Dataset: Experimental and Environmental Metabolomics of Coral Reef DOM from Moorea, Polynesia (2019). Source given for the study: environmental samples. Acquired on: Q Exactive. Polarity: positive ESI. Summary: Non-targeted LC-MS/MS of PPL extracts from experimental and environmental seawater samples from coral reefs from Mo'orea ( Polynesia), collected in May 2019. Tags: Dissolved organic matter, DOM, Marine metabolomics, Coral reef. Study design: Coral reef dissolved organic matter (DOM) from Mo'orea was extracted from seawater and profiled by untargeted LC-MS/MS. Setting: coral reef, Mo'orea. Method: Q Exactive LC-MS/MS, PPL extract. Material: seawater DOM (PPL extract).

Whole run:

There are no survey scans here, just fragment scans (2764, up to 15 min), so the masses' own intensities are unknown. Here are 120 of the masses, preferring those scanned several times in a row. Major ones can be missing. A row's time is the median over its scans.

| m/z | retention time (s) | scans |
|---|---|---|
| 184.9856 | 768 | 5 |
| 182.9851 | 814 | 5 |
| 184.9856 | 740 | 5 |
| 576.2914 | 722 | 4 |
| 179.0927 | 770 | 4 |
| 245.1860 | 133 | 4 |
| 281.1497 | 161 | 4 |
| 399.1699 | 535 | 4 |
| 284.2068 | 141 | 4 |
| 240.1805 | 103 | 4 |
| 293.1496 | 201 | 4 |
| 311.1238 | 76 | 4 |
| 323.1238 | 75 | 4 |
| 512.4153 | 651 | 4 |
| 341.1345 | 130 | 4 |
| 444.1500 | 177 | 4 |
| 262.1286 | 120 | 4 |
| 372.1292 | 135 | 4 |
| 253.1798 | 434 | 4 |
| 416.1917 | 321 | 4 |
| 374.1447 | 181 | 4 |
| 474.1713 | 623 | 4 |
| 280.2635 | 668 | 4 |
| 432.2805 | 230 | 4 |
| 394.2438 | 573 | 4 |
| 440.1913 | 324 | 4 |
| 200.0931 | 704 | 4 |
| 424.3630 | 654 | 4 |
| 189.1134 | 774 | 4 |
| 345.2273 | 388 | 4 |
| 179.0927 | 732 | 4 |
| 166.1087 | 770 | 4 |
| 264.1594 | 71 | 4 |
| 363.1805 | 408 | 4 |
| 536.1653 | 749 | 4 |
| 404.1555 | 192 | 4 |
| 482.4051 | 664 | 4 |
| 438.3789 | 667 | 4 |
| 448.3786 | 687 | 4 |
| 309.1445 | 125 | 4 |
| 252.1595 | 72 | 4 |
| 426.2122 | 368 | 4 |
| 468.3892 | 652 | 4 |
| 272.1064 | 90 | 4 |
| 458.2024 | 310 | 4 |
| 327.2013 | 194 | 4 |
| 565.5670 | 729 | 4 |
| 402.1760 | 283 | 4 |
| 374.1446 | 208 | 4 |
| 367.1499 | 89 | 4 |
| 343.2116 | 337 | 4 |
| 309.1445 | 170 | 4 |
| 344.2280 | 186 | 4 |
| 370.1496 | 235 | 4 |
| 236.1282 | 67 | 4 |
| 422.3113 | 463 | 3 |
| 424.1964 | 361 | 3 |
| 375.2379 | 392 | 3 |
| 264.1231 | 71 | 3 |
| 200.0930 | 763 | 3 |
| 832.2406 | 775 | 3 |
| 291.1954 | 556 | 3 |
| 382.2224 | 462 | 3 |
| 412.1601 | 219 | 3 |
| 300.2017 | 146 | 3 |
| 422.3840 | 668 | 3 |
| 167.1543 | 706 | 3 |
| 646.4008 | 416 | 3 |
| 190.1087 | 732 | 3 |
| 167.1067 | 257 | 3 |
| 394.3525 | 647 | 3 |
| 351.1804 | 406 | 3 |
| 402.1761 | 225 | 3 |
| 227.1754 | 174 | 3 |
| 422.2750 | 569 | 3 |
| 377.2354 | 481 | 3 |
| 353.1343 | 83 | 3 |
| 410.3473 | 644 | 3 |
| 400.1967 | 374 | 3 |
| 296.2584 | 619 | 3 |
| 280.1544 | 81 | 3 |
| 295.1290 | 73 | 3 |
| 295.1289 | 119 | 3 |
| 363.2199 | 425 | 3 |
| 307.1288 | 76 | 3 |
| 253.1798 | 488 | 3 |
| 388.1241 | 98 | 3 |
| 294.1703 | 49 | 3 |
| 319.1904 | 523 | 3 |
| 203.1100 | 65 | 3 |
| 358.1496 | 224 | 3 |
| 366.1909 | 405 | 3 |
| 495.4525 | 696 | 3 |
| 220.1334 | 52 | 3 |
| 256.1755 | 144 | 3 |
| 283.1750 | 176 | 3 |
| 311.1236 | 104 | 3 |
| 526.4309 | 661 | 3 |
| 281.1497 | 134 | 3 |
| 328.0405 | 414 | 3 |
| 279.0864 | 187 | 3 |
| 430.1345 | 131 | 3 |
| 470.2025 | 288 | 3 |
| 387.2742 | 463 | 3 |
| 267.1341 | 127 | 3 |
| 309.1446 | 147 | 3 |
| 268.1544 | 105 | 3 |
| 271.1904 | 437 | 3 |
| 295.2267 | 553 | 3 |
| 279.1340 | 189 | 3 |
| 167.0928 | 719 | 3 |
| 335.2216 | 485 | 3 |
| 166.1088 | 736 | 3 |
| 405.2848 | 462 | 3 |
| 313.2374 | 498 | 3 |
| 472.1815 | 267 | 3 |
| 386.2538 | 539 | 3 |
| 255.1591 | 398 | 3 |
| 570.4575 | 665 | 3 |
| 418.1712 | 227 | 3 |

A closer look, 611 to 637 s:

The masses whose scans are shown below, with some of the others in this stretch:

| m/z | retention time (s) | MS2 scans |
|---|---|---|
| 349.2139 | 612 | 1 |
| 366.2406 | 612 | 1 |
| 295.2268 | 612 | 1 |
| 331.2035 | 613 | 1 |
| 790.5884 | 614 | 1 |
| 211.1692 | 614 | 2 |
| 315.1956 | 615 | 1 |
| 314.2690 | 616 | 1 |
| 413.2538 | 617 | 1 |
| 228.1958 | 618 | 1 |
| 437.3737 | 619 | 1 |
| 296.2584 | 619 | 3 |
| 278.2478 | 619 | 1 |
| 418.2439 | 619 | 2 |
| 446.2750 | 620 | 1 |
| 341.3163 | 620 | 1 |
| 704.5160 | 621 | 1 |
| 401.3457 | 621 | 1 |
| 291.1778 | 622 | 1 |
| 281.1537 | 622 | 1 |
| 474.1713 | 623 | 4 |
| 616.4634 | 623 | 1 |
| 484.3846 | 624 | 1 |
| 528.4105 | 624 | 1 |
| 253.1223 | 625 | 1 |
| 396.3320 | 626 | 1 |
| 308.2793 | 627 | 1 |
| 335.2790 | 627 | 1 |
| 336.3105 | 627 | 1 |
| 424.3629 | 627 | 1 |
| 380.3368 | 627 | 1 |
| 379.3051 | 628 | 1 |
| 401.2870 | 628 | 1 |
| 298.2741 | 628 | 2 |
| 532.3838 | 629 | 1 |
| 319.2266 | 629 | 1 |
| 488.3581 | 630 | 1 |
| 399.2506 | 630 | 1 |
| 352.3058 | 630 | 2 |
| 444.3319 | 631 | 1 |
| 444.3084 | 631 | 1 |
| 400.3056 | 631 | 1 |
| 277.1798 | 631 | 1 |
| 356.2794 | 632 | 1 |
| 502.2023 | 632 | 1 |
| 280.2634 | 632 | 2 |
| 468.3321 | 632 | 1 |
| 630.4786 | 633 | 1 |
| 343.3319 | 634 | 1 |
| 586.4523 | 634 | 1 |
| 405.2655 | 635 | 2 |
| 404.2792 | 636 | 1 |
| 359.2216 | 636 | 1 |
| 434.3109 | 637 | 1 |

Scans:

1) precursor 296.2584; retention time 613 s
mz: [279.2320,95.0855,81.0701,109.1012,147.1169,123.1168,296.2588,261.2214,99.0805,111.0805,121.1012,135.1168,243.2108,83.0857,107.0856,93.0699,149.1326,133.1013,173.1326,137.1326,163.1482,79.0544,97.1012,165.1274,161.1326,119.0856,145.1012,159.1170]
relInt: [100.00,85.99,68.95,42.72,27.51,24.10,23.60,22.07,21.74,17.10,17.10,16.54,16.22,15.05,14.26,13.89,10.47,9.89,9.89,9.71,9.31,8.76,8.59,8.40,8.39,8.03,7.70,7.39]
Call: The ion is C18H34NO2+. Estimated probability 1.00.
Annotated peaks: 296.2588 = C18H34NO2+ precursor; 279.2320 = C18H31O2+ (NH3 lost); 261.2214 = C18H29O+ (H2O + NH3 lost); 243.2108 = C18H27+ (2 H2O + NH3 lost); 165.1274 = C11H17O+ (C7H17NO lost); 163.1482 = C12H19+ (C6H15NO2 lost); 161.1326 = C12H17+; 159.1170 = C12H15+; 149.1326 = C11H17+ (C7H17NO2 lost); 147.1169 = C11H15+; 145.1012 = C11H13+; 137.1326 = C10H17+ (C8H17NO2 lost); 135.1168 = C10H15+ (C8H19NO2 lost); 133.1013 = C10H13+; 123.1168 = C9H15+ (C9H19NO2 lost); 121.1012 = C9H13+ (C9H21NO2 lost); 119.0856 = C9H11+; 111.0805 = C7H11O+ (C11H23NO lost); 109.1012 = C8H13+ (C10H21NO2 lost); 107.0856 = C8H11+ (C10H23NO2 lost); 99.0805 = C6H11O+ (C12H23NO lost); 97.1012 = C7H13+ (C11H21NO2 lost); 95.0855 = C7H11+; 93.0699 = C7H9+; 83.0857 = C6H11+; 81.0701 = C6H9+; 79.0544 = C6H7+

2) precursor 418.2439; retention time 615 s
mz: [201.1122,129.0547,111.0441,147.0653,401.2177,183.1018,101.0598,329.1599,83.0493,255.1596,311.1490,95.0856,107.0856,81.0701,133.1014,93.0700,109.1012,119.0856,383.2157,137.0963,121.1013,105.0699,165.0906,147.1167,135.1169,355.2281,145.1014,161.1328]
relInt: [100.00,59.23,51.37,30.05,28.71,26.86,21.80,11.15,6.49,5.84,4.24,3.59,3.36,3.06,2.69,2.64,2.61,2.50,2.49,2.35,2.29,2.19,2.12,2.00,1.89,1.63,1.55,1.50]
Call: The ion is C20H36NO8+. Estimated probability 1.00.
Annotated peaks: 401.2177 = C20H33O8+ (NH3 lost); 329.1599 = C16H25O7+ (C4H11NO lost); 255.1596 = C14H23O4+ (C6H13NO4 lost); 201.1122 = C10H17O4+; 183.1018 = C10H15O3+; 147.0653 = C6H11O4+; 129.0547 = C6H9O3+; 111.0441 = C6H7O2+; 101.0598 = C5H9O2+; 83.0493 = C5H7O+

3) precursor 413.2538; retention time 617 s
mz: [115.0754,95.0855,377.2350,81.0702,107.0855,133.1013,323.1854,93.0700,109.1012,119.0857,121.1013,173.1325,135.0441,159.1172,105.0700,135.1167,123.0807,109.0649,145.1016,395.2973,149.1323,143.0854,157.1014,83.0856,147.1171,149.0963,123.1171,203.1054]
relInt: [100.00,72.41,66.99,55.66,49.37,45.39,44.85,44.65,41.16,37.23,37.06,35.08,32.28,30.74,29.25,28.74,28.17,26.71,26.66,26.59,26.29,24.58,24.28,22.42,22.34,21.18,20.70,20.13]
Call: C22H37O7+; most likely C22H36O7 as [M+H]+. No structure assigned. Estimated probability 0.83.
Annotated peaks: 323.1854 = C18H27O5+ (C4H10O2 lost); 173.1325 = C13H17+; 159.1172 = C12H15+; 157.1014 = C12H13+; 149.1323 = C11H17+; 149.0963 = C10H13O+; 147.1171 = C11H15+; 145.1016 = C11H13+; 143.0854 = C11H11+; 135.1167 = C10H15+; 135.0441 = C8H7O2+; 133.1013 = C10H13+; 123.1171 = C9H15+; 123.0807 = C8H11O+; 121.1013 = C9H13+; 119.0857 = C9H11+; 115.0754 = C6H11O2+; 109.1012 = C8H13+; 109.0649 = C7H9O+; 107.0855 = C8H11+; 105.0700 = C8H9+; 95.0855 = C7H11+; 93.0700 = C7H9+; 83.0856 = C6H11+; 81.0702 = C6H9+

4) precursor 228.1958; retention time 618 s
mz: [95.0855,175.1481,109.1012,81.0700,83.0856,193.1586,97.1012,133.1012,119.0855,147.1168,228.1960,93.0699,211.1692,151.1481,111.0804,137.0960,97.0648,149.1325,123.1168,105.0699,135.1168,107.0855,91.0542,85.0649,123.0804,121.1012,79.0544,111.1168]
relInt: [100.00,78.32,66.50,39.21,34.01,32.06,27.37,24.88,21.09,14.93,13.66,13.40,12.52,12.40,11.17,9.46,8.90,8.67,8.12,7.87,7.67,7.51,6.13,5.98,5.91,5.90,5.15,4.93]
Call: The ion is C13H26NO2+. Estimated probability 1.00. Likely class: Fatty Acyls.
Annotated peaks: 228.1960 = C13H26NO2+ precursor; 211.1692 = C13H23O2+ (NH3 lost); 193.1586 = C13H21O+ (H2O + NH3 lost); 175.1481 = C13H19+ (2 H2O + NH3 lost); 151.1481 = C11H19+ (C2H7NO2 lost); 149.1325 = C11H17+; 147.1168 = C11H15+; 135.1168 = C10H15+; 133.1012 = C10H13+; 123.1168 = C9H15+ (C4H11NO2 lost); 123.0804 = C8H11O+; 121.1012 = C9H13+; 119.0855 = C9H11+; 111.1168 = C8H15+ (C5H11NO2 lost); 111.0804 = C7H11O+ (C6H15NO lost); 109.1012 = C8H13+ (C5H13NO2 lost); 107.0855 = C8H11+; 105.0699 = C8H9+; 97.1012 = C7H13+ (C6H13NO2 lost); 97.0648 = C6H9O+ (C7H17NO lost); 95.0855 = C7H11+ (C6H15NO2 lost); 93.0699 = C7H9+; 91.0542 = C7H7+; 85.0649 = C5H9O+ (C8H17NO lost); 83.0856 = C6H11+ (C7H15NO2 lost); 81.0700 = C6H9+ (C7H17NO2 lost); 79.0544 = C6H7+

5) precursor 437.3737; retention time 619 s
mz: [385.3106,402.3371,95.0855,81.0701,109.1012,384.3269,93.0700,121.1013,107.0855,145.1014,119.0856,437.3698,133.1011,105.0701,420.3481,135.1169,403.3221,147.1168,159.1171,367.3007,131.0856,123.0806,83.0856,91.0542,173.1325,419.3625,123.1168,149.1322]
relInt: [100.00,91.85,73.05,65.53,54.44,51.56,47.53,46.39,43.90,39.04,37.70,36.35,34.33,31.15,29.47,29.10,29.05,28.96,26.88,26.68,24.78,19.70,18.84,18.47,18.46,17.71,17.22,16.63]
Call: Losses from the precursor: NH3 to 420.3481, H2O to 419.3625, H2O + NH3 to 402.3371. Formula candidates: C26H49N2O3+ 0.96. If right, neutral C26H48N2O3, [M+H]+. Under C26H49N2O3+: fragment formulas: 420.3481 C26H46NO3+, 419.3625 C26H47N2O2+, 402.3371 C26H44NO2+, 384.3269 C26H42NO+, 173.1325 C13H17+, 159.1171 C12H15+, 149.1322 C11H17+, 147.1168 C11H15+, 145.1014 C11H13+, 135.1169 C10H15+, 133.1011 C10H13+, 131.0856 C10H11+, 123.1168 C9H15+, 123.0806 C8H11O+, 121.1013 C9H13+, 119.0856 C9H11+, 109.1012 C8H13+, 107.0855 C8H11+, 105.0701 C8H9+, 95.0855 C7H11+, 93.0700 C7H9+, 91.0542 C7H7+, 83.0856 C6H11+, 81.0701 C6H9+. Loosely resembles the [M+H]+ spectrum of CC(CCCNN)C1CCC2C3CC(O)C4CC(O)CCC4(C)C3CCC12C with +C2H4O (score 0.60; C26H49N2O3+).

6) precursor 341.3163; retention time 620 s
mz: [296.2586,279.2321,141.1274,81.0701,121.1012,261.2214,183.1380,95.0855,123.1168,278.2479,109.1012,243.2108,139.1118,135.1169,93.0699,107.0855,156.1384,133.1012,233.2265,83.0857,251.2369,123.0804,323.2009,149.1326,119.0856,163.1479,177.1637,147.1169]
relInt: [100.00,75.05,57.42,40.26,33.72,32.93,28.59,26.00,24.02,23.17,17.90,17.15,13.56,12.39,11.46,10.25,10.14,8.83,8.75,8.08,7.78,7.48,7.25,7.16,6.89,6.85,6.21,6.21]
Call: Losses from the precursor: C2H7N to 296.2586. Low-mass fragments fit 163.1479 C12H19+, 156.1384 C9H18NO+, 149.1326 C11H17+, 141.1274 C9H17O+, 139.1118 C9H15O+, 135.1169 C10H15+, 133.1012 C10H13+, 123.1168 C9H15+, 123.0804 C8H11O+, 121.1012 C9H13+, 119.0856 C9H11+, 109.1012 C8H13+, 107.0855 C8H11+, 95.0855 C7H11+, 93.0699 C7H9+, 83.0857 C6H11+, 81.0701 C6H9+. Formula candidates: C20H41N2O2+ 0.37.

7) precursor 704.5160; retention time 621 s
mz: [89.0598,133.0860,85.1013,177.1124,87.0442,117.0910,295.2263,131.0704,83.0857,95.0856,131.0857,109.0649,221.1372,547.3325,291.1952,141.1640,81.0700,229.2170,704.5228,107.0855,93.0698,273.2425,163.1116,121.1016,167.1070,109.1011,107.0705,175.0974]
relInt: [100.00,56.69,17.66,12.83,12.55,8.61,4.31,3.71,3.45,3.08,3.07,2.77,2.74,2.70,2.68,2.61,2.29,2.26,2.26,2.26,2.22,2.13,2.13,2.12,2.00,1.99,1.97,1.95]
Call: [M+NH4]+ of C34H70O13; a weak lead is CCCCCCCCCCOCCOCCOCCOCCOCCOCCOCCOCCOCCOCCOCCOCCO or something close to it. Estimated probability 0.52. Likely class: Organooxygen compounds.
Annotated peaks: 704.5228 = C34H74NO13+ precursor; 295.2263 = C18H31O3+; 177.1124 = C8H17O4+; 133.0860 = C6H13O3+; 117.0910 = C6H13O2+; 89.0598 = C4H9O2+; 87.0442 = C4H7O2+; 85.1013 = C6H13+

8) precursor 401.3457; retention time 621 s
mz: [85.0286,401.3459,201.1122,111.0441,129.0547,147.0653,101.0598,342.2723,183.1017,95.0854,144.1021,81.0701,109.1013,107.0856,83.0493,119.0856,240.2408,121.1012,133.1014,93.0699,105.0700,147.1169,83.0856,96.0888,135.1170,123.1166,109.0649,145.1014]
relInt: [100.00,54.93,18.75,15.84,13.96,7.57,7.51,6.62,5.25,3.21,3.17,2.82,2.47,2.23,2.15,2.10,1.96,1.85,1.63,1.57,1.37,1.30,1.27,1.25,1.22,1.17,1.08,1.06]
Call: Best ion formula, uncertain: C23H46NO4+. What was isolated is the M+1 isotope of that ion. Estimated probability 0.63.

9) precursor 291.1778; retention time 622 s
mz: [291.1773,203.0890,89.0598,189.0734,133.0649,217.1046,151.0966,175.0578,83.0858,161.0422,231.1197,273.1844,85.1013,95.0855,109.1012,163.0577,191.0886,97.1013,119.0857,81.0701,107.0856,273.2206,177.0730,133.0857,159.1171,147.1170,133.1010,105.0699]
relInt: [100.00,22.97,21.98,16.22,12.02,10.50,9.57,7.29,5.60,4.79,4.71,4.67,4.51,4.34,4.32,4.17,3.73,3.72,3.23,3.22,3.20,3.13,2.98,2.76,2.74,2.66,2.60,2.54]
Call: Best ion formula, uncertain: C18H27OS+. This scan alone may not settle the call. Estimated probability 0.88.
Annotated peaks: 291.1773 = C18H27OS+ precursor; 231.1197 = C15H19S+ (C3H8O lost); 217.1046 = C14H17S+ (C4H10O lost); 203.0890 = C13H15S+ (C5H12O lost); 191.0886 = C12H15S+ (C6H12O lost); 189.0734 = C12H13S+ (C6H14O lost); 177.0730 = C11H13S+ (C7H14O lost); 175.0578 = C11H11S+ (C7H16O lost); 163.0577 = C10H11S+ (C8H16O lost); 161.0422 = C10H9S+ (C8H18O lost); 159.1171 = C12H15+ (C6H12OS lost); 147.1170 = C11H15+ (C7H12OS lost); 133.1010 = C10H13+ (C8H14OS lost); 133.0649 = C9H9O+ (C9H18S lost); 119.0857 = C9H11+ (C9H16OS lost); 109.1012 = C8H13+ (C10H14OS lost); 107.0856 = C8H11+ (C10H16OS lost); 105.0699 = C8H9+ (C10H18OS lost); 97.1013 = C7H13+ (C11H14OS lost); 95.0855 = C7H11+ (C11H16OS lost); 85.1013 = C6H13+; 83.0858 = C6H11+; 81.0701 = C6H9+

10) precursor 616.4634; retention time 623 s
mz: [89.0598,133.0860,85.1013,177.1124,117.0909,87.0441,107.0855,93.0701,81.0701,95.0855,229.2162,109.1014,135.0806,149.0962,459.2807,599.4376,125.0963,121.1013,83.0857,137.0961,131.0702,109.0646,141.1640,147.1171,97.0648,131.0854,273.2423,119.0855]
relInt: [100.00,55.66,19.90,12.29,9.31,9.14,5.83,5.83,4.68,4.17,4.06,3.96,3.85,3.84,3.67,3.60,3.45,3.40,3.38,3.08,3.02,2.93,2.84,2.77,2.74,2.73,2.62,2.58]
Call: [M+NH4]+ of C30H62O11; a weak lead is CCCCCCCCCCOCCOCCOCCOCCOCCOCCOCCOCCOCCOCCO or something close to it. Estimated probability 0.51. Likely class: Organooxygen compounds.
Candidates for C30H62O11 [M+NH4]+, with the chance of each: CCCCCCCCCCOCCOCCOCCOCCOCCOCCOCCOCCOCCOCCO: 0.35; other: 0.65
Annotated peaks: 229.2162 = C14H29O2+; 177.1124 = C8H17O4+; 133.0860 = C6H13O3+; 117.0909 = C6H13O2+; 107.0855 = C8H11+; 95.0855 = C7H11+; 93.0701 = C7H9+; 89.0598 = C4H9O2+; 87.0441 = C4H7O2+; 85.1013 = C6H13+; 81.0701 = C6H9+

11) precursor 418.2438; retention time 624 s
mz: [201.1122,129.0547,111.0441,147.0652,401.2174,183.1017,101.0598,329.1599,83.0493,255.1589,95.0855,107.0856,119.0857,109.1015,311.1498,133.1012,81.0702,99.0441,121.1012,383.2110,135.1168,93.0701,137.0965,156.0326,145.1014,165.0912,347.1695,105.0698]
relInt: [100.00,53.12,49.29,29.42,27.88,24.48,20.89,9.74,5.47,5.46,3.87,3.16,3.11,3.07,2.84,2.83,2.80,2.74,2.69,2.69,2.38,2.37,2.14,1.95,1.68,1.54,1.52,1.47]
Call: The ion is C20H36NO8+. Estimated probability 1.00.
Annotated peaks: 401.2174 = C20H33O8+ (NH3 lost); 329.1599 = C16H25O7+ (C4H11NO lost); 255.1589 = C14H23O4+ (C6H13NO4 lost); 201.1122 = C10H17O4+; 183.1017 = C10H15O3+; 147.0652 = C6H11O4+; 129.0547 = C6H9O3+; 111.0441 = C6H7O2+; 101.0598 = C5H9O2+; 83.0493 = C5H7O+

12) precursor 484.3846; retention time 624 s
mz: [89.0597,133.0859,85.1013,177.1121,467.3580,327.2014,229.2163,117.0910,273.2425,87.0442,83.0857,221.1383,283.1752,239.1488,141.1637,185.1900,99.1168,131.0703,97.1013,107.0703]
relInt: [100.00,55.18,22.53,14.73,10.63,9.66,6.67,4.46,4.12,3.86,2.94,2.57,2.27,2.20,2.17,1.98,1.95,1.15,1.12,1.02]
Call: [M+NH4]+ of C24H50O8; a weak lead is CCCCCCCCCCOCCOCCOCCOCCOCCOCCOCCO or something close to it. Estimated probability 0.66.
Annotated peaks: 467.3580 = C24H51O8+ (NH3 lost); 327.2014 = C14H31O8+ (C10H23N lost); 229.2163 = C14H29O2+; 177.1121 = C8H17O4+; 133.0859 = C6H13O3+; 117.0910 = C6H13O2+; 89.0597 = C4H9O2+; 85.1013 = C6H13+

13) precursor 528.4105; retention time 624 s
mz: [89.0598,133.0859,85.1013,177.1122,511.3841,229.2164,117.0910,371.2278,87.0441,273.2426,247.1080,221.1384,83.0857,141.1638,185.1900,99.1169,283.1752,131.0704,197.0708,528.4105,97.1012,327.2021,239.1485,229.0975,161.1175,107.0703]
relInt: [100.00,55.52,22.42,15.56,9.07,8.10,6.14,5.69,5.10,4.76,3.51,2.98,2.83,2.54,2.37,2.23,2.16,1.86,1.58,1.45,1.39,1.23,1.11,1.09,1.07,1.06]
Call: [M+NH4]+ of C26H54O9; a weak lead is CCCCCCCCCCOCCOCCOCCOCCOCCOCCOCCOCCO or something close to it. Estimated probability 0.70.
Annotated peaks: 528.4105 = C26H58NO9+ precursor; 511.3841 = C26H55O9+ (NH3 lost); 371.2278 = C16H35O9+ (C10H23N lost); 273.2426 = C16H33O3+; 229.2164 = C14H29O2+; 177.1122 = C8H17O4+; 133.0859 = C6H13O3+; 117.0910 = C6H13O2+; 89.0598 = C4H9O2+; 87.0441 = C4H7O2+; 85.1013 = C6H13+

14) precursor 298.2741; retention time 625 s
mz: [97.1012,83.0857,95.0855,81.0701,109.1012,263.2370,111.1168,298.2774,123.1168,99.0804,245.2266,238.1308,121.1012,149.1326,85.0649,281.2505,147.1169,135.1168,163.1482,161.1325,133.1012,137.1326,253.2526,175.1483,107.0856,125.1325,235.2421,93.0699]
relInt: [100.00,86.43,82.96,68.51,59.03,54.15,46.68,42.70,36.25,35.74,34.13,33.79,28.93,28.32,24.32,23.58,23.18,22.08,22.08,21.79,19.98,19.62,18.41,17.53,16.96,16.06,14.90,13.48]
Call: The ion is C18H36NO2+. Estimated probability 1.00.
Annotated peaks: 298.2774 = C18H36NO2+ precursor; 263.2370 = C18H31O+ (H2O + NH3 lost); 253.2526 = C17H33O+ (CH3NO lost); 245.2266 = C18H29+ (2 H2O + NH3 lost); 235.2421 = C17H31+ (CH5NO2 lost); 163.1482 = C12H19+; 161.1325 = C12H17+; 149.1326 = C11H17+; 147.1169 = C11H15+; 137.1326 = C10H17+ (C8H19NO2 lost); 135.1168 = C10H15+; 133.1012 = C10H13+; 125.1325 = C9H17+ (C9H19NO2 lost); 123.1168 = C9H15+ (C9H21NO2 lost); 121.1012 = C9H13+; 111.1168 = C8H15+ (C10H21NO2 lost); 109.1012 = C8H13+ (C10H23NO2 lost); 107.0856 = C8H11+; 99.0804 = C6H11O+ (C12H25NO lost); 97.1012 = C7H13+; 95.0855 = C7H11+; 93.0699 = C7H9+; 85.0649 = C5H9O+; 83.0857 = C6H11+; 81.0701 = C6H9+

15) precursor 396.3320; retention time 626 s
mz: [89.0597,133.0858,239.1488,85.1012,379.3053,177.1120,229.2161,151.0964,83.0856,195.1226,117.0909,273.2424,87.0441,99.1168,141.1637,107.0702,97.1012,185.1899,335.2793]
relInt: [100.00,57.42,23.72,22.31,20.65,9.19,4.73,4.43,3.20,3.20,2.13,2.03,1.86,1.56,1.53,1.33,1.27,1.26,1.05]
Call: [M+NH4]+ of C20H42O6; a weak lead is 2-[2-[2-[2-(2-decoxyethoxy)ethoxy]ethoxy]ethoxy]ethanol, CCCCCCCCCCOCCOCCOCCOCCOCCO or something close to it. Estimated probability 0.52. Likely class: Organooxygen compounds.
Annotated peaks: 379.3053 = C20H43O6+ (NH3 lost); 239.1488 = C10H23O6+ (C10H23N lost); 177.1120 = C8H17O4+; 151.0964 = C6H15O4+; 133.0858 = C6H13O3+; 89.0597 = C4H9O2+; 85.1012 = C6H13+

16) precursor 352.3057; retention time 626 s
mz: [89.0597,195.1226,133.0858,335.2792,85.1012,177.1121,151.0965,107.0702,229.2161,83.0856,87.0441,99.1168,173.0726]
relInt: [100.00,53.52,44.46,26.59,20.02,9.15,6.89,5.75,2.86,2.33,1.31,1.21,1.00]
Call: C18H42NO5+; most likely C18H38O5 as [M+NH4]+. No structure assigned. Estimated probability 0.99. Likely class: Organooxygen compounds.
Candidates for C18H38O5 [M+NH4]+, with the chance of each: 2-[2-[2-(2-decoxyethoxy)ethoxy]ethoxy]ethanol, CCCCCCCCCCOCCOCCOCCOCCO: 0.37; 2-[2-[2-[2-(8-methylnonoxy)ethoxy]ethoxy]ethoxy]ethanol, CC(C)CCCCCCCOCCOCCOCCOCCO: 0.05; other: 0.58
Annotated peaks: 335.2792 = C18H39O5+ (NH3 lost); 195.1226 = C8H19O5+ (C10H23N lost); 151.0965 = C6H15O4+; 107.0702 = C4H11O3+; 85.1012 = C6H13+

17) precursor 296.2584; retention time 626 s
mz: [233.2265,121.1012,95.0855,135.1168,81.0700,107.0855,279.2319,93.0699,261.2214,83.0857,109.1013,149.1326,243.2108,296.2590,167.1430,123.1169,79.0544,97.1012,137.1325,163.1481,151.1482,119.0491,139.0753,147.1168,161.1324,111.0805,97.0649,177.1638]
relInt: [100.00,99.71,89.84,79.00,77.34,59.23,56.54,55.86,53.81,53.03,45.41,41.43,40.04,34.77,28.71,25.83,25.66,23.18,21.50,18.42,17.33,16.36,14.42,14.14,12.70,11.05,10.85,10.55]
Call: The ion is C18H34NO2+. Estimated probability 0.98.
Annotated peaks: 296.2590 = C18H34NO2+ precursor; 279.2319 = C18H31O2+ (NH3 lost); 261.2214 = C18H29O+ (H2O + NH3 lost); 243.2108 = C18H27+ (2 H2O + NH3 lost); 233.2265 = C17H29+ (CH5NO2 lost); 177.1638 = C13H21+ (C5H13NO2 lost); 167.1430 = C11H19O+ (C7H15NO lost); 163.1481 = C12H19+ (C6H15NO2 lost); 161.1324 = C12H17+; 151.1482 = C11H19+ (C7H15NO2 lost); 149.1326 = C11H17+ (C7H17NO2 lost); 147.1168 = C11H15+; 139.0753 = C8H11O2+ (C10H23N lost); 137.1325 = C10H17+ (C8H17NO2 lost); 135.1168 = C10H15+ (C8H19NO2 lost); 123.1169 = C9H15+ (C9H19NO2 lost); 121.1012 = C9H13+ (C9H21NO2 lost); 119.0491 = C8H7O+; 111.0805 = C7H11O+ (C11H23NO lost); 109.1013 = C8H13+ (C10H21NO2 lost); 107.0855 = C8H11+ (C10H23NO2 lost); 97.1012 = C7H13+ (C11H21NO2 lost); 97.0649 = C6H9O+ (C12H25NO lost); 95.0855 = C7H11+; 93.0699 = C7H9+; 83.0857 = C6H11+; 81.0700 = C6H9+; 79.0544 = C6H7+

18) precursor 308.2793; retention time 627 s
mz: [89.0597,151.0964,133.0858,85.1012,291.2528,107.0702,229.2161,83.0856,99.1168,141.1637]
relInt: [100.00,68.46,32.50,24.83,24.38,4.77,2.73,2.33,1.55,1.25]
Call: [M+NH4]+ of C16H34O4; a weak lead is 2-[2-(2-decoxyethoxy)ethoxy]ethanol, CCCCCCCCCCOCCOCCOCCO or something close to it. Estimated probability 0.56. Likely class: Organooxygen compounds.
Annotated peaks: 291.2528 = C16H35O4+ (NH3 lost); 151.0964 = C6H15O4+ (C10H23N lost); 107.0702 = C4H11O3+; 85.1012 = C6H13+

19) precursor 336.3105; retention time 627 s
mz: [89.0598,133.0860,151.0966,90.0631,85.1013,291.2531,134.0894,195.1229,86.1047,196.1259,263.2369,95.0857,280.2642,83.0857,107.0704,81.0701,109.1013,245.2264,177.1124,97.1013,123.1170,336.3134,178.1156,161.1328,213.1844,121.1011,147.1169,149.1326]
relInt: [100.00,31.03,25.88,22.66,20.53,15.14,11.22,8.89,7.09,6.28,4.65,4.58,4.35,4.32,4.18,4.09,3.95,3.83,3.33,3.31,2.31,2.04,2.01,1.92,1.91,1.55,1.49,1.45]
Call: [M+NH4]+ of C18H38O4; probably Triethylene Glycol Monododecyl Ether, CCCCCCCCCCCCOCCOCCOCCO or a near isomer. Estimated probability 0.78.
Candidates for C18H38O4 [M+NH4]+, with the chance of each: Triethylene Glycol Monododecyl Ether, CCCCCCCCCCCCOCCOCCOCCO: 0.31; other: 0.69
Annotated peaks: 336.3134 = C18H42NO4+ precursor; 291.2531 = C16H35O4+ (C2H7N lost); 151.0966 = C6H15O4+ (C12H27N lost); 107.0704 = C4H11O3+; 95.0857 = C7H11+; 85.1013 = C6H13+; 83.0857 = C6H11+; 81.0701 = C6H9+

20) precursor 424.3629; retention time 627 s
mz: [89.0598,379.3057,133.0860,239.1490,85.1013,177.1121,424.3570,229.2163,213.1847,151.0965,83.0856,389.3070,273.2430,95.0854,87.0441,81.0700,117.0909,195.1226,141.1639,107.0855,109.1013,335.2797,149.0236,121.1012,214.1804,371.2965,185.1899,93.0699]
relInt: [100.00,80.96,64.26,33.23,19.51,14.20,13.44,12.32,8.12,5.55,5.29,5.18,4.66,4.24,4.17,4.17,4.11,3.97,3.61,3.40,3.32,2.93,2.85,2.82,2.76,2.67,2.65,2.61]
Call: [M+NH4]+ of C22H46O6; a weak lead is Laureth-5, CCCCCCCCCCCCOCCOCCOCCOCCOCCO or something close to it. Estimated probability 0.68.
Annotated peaks: 379.3057 = C20H43O6+ (C2H7N lost); 239.1490 = C10H23O6+ (C12H27N lost); 229.2163 = C14H29O2+; 213.1847 = C13H25O2+; 151.0965 = C6H15O4+; 117.0909 = C6H13O2+; 95.0854 = C7H11+; 87.0441 = C4H7O2+; 85.1013 = C6H13+; 83.0856 = C6H11+; 81.0700 = C6H9+

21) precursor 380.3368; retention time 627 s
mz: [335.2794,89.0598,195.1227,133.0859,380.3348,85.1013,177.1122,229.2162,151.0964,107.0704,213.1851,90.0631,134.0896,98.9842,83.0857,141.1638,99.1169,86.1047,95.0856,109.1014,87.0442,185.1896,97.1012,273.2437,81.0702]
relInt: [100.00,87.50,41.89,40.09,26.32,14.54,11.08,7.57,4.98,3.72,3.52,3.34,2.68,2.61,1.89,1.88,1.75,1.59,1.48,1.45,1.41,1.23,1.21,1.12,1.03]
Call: [M+NH4]+ of C20H42O5; probably 3,6,9,12-Tetraoxatetracosan-1-ol, CCCCCCCCCCCCOCCOCCOCCOCCO or a near isomer. Estimated probability 0.77. Likely class: Organooxygen compounds.
Annotated peaks: 380.3348 = C20H46NO5+ precursor; 335.2794 = C18H39O5+ (C2H7N lost); 195.1227 = C8H19O5+ (C12H27N lost); 151.0964 = C6H15O4+; 85.1013 = C6H13+

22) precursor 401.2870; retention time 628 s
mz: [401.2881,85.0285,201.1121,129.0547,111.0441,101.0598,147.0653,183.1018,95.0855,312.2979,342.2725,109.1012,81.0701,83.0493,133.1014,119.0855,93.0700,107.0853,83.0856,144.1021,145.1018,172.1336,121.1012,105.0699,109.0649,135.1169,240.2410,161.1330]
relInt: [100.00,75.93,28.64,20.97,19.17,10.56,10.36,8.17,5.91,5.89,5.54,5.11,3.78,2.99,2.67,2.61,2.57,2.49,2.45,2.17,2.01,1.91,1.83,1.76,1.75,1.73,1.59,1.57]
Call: Appears at about the same time as scan 15, and the two masses fit one molecule, C20H42O6, as [M+NH4]+ there and [M+Na]+ here. The ion is then C20H42NaO6+.
Annotated peaks: 401.2881 = C20H42NaO6+ precursor; 201.1121 = C10H17O4+; 183.1018 = C10H15O3+; 147.0653 = C6H11O4+; 129.0547 = C6H9O3+; 111.0441 = C6H7O2+; 109.1012 = C8H13+; 101.0598 = C5H9O2+; 95.0855 = C7H11+; 85.0285 = C4H5O2+; 81.0701 = C6H9+

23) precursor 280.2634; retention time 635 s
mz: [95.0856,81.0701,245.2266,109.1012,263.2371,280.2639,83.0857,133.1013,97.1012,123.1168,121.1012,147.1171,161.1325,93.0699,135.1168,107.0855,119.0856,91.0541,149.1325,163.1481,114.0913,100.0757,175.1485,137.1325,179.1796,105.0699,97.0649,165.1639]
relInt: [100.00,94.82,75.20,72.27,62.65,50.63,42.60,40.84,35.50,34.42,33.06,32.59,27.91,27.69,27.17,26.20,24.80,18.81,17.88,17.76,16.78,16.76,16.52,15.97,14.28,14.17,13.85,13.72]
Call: The ion is C18H34NO+. Estimated probability 0.99. Likely class: Fatty Acyls.
Annotated peaks: 280.2639 = C18H34NO+ precursor; 263.2371 = C18H31O+ (NH3 lost); 245.2266 = C18H29+ (H2O + NH3 lost); 179.1796 = C13H23+ (C5H11NO lost); 165.1639 = C12H21+ (C6H13NO lost); 163.1481 = C12H19+ (C6H15NO lost); 149.1325 = C11H17+ (C7H17NO lost); 147.1171 = C11H15+; 137.1325 = C10H17+ (C8H17NO lost); 135.1168 = C10H15+ (C8H19NO lost); 133.1013 = C10H13+; 123.1168 = C9H15+ (C9H19NO lost); 121.1012 = C9H13+ (C9H21NO lost); 119.0856 = C9H11+; 114.0913 = C6H12NO+ (C12H22 lost); 109.1012 = C8H13+ (C10H21NO lost); 107.0855 = C8H11+ (C10H23NO lost); 105.0699 = C8H9+; 100.0757 = C5H10NO+ (C13H24 lost); 97.1012 = C7H13+ (C11H21NO lost); 97.0649 = C6H9O+ (C12H25N lost); 95.0856 = C7H11+ (C11H23NO lost); 93.0699 = C7H9+ (C11H25NO lost); 91.0541 = C7H7+; 83.0857 = C6H11+ (C12H23NO lost); 81.0701 = C6H9+ (C12H25NO lost)

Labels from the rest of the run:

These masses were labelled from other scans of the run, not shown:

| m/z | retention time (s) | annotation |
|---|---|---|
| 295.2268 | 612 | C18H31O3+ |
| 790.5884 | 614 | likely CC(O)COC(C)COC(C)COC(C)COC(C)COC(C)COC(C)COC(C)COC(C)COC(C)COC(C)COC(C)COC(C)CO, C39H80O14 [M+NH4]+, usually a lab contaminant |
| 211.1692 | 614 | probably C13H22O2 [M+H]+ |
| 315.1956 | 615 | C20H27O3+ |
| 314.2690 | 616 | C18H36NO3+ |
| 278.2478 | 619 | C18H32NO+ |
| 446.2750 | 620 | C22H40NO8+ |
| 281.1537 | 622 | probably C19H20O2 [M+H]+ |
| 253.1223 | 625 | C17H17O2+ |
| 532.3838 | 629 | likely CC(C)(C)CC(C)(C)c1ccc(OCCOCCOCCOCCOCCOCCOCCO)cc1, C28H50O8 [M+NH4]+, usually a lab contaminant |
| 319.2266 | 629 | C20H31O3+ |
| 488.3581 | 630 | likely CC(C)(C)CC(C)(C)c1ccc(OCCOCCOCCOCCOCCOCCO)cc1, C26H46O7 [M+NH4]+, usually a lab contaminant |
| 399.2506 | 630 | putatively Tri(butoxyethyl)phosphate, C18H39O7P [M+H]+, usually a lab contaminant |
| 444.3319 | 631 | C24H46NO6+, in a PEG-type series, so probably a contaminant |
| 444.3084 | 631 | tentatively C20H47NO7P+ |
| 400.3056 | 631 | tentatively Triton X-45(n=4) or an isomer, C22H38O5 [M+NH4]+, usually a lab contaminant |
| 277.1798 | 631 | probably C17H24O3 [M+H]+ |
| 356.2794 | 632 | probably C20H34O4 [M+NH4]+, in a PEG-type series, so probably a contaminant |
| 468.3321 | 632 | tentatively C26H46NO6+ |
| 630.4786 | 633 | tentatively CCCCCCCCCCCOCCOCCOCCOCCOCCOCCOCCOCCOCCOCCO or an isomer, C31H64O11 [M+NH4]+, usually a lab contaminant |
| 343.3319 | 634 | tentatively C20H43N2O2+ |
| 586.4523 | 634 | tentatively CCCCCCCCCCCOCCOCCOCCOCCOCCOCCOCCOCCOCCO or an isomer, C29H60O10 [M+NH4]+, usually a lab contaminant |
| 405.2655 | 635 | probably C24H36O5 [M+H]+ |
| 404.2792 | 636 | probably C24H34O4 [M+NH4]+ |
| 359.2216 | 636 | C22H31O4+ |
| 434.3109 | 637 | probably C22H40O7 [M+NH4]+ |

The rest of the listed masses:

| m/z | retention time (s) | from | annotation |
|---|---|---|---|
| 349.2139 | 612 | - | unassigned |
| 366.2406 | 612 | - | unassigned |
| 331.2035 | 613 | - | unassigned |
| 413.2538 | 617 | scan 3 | probably C22H36O7 [M+H]+ |
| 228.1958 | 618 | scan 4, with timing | probably [M+NH4]+ of the molecule that gives 211.1692 (C13H22O2) |
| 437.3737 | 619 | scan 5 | unassigned |
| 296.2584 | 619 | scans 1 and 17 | C18H34NO2+ |
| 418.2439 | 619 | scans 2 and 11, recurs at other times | C20H36NO8+ (perhaps background, or a peak's tail) |
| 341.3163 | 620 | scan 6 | unassigned |
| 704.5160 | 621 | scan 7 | tentatively CCCCCCCCCCOCCOCCOCCOCCOCCOCCOCCOCCOCCOCCOCCOCCO or an isomer, C34H70O13 [M+NH4]+, usually a lab contaminant |
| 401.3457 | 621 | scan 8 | perhaps an isotope peak of C23H46NO4+ |
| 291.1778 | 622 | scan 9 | tentatively C18H27OS+ |
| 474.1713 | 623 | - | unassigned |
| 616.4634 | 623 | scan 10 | tentatively CCCCCCCCCCOCCOCCOCCOCCOCCOCCOCCOCCOCCOCCO or an isomer, C30H62O11 [M+NH4]+, usually a lab contaminant |
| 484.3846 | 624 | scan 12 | tentatively CCCCCCCCCCOCCOCCOCCOCCOCCOCCOCCO or an isomer, C24H50O8 [M+NH4]+, usually a lab contaminant |
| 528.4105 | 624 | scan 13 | tentatively CCCCCCCCCCOCCOCCOCCOCCOCCOCCOCCOCCO or an isomer, C26H54O9 [M+NH4]+, usually a lab contaminant |
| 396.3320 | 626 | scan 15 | tentatively 2-[2-[2-[2-(2-decoxyethoxy)ethoxy]ethoxy]ethoxy]ethanol or an isomer, C20H42O6 [M+NH4]+, usually a lab contaminant |
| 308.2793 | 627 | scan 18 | tentatively 2-[2-(2-decoxyethoxy)ethoxy]ethanol or an isomer, C16H34O4 [M+NH4]+, usually a lab contaminant |
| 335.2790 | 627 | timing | probably [M+H]+ of the molecule that gives 352.3058 (C18H38O5), in a PEG-type series, so probably a contaminant |
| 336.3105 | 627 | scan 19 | likely Triethylene Glycol Monododecyl Ether or an isomer, C18H38O4 [M+NH4]+, usually a lab contaminant |
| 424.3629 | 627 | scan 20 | tentatively Laureth-5 or an isomer, C22H46O6 [M+NH4]+, usually a lab contaminant |
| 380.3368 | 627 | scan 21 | likely 3,6,9,12-Tetraoxatetracosan-1-ol or an isomer, C20H42O5 [M+NH4]+, usually a lab contaminant |
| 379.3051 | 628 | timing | probably [M+H]+ of the molecule that gives 396.3320 (C20H42O6), usually a lab contaminant |
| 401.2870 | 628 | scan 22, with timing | probably [M+Na]+ of the molecule that gives 396.3320 (C20H42O6), usually a lab contaminant |
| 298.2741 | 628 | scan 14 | C18H36NO2+ |
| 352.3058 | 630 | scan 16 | probably C18H38O5 [M+NH4]+, in a PEG-type series, so probably a contaminant |
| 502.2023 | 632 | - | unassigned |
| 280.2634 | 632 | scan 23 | C18H34NO+ |

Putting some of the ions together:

- At 614 s, 2 masses probably come from one molecule, C13H22O2: 211.1692 [M+H]+ and 228.1958 [M+NH4]+.
- At 626 s, 3 masses probably come from one molecule, tentatively 2-[2-[2-[2-(2-decoxyethoxy)ethoxy]ethoxy]ethoxy]ethanol or an isomer (C20H42O6), usually a lab contaminant: 396.3320 [M+NH4]+, 379.3051 [M+H]+ and 401.2870 [M+Na]+.
- At 630 s, 2 masses probably come from one molecule, C18H38O5, in a PEG-type series, so probably a contaminant: 352.3058 [M+NH4]+ and 335.2790 [M+H]+.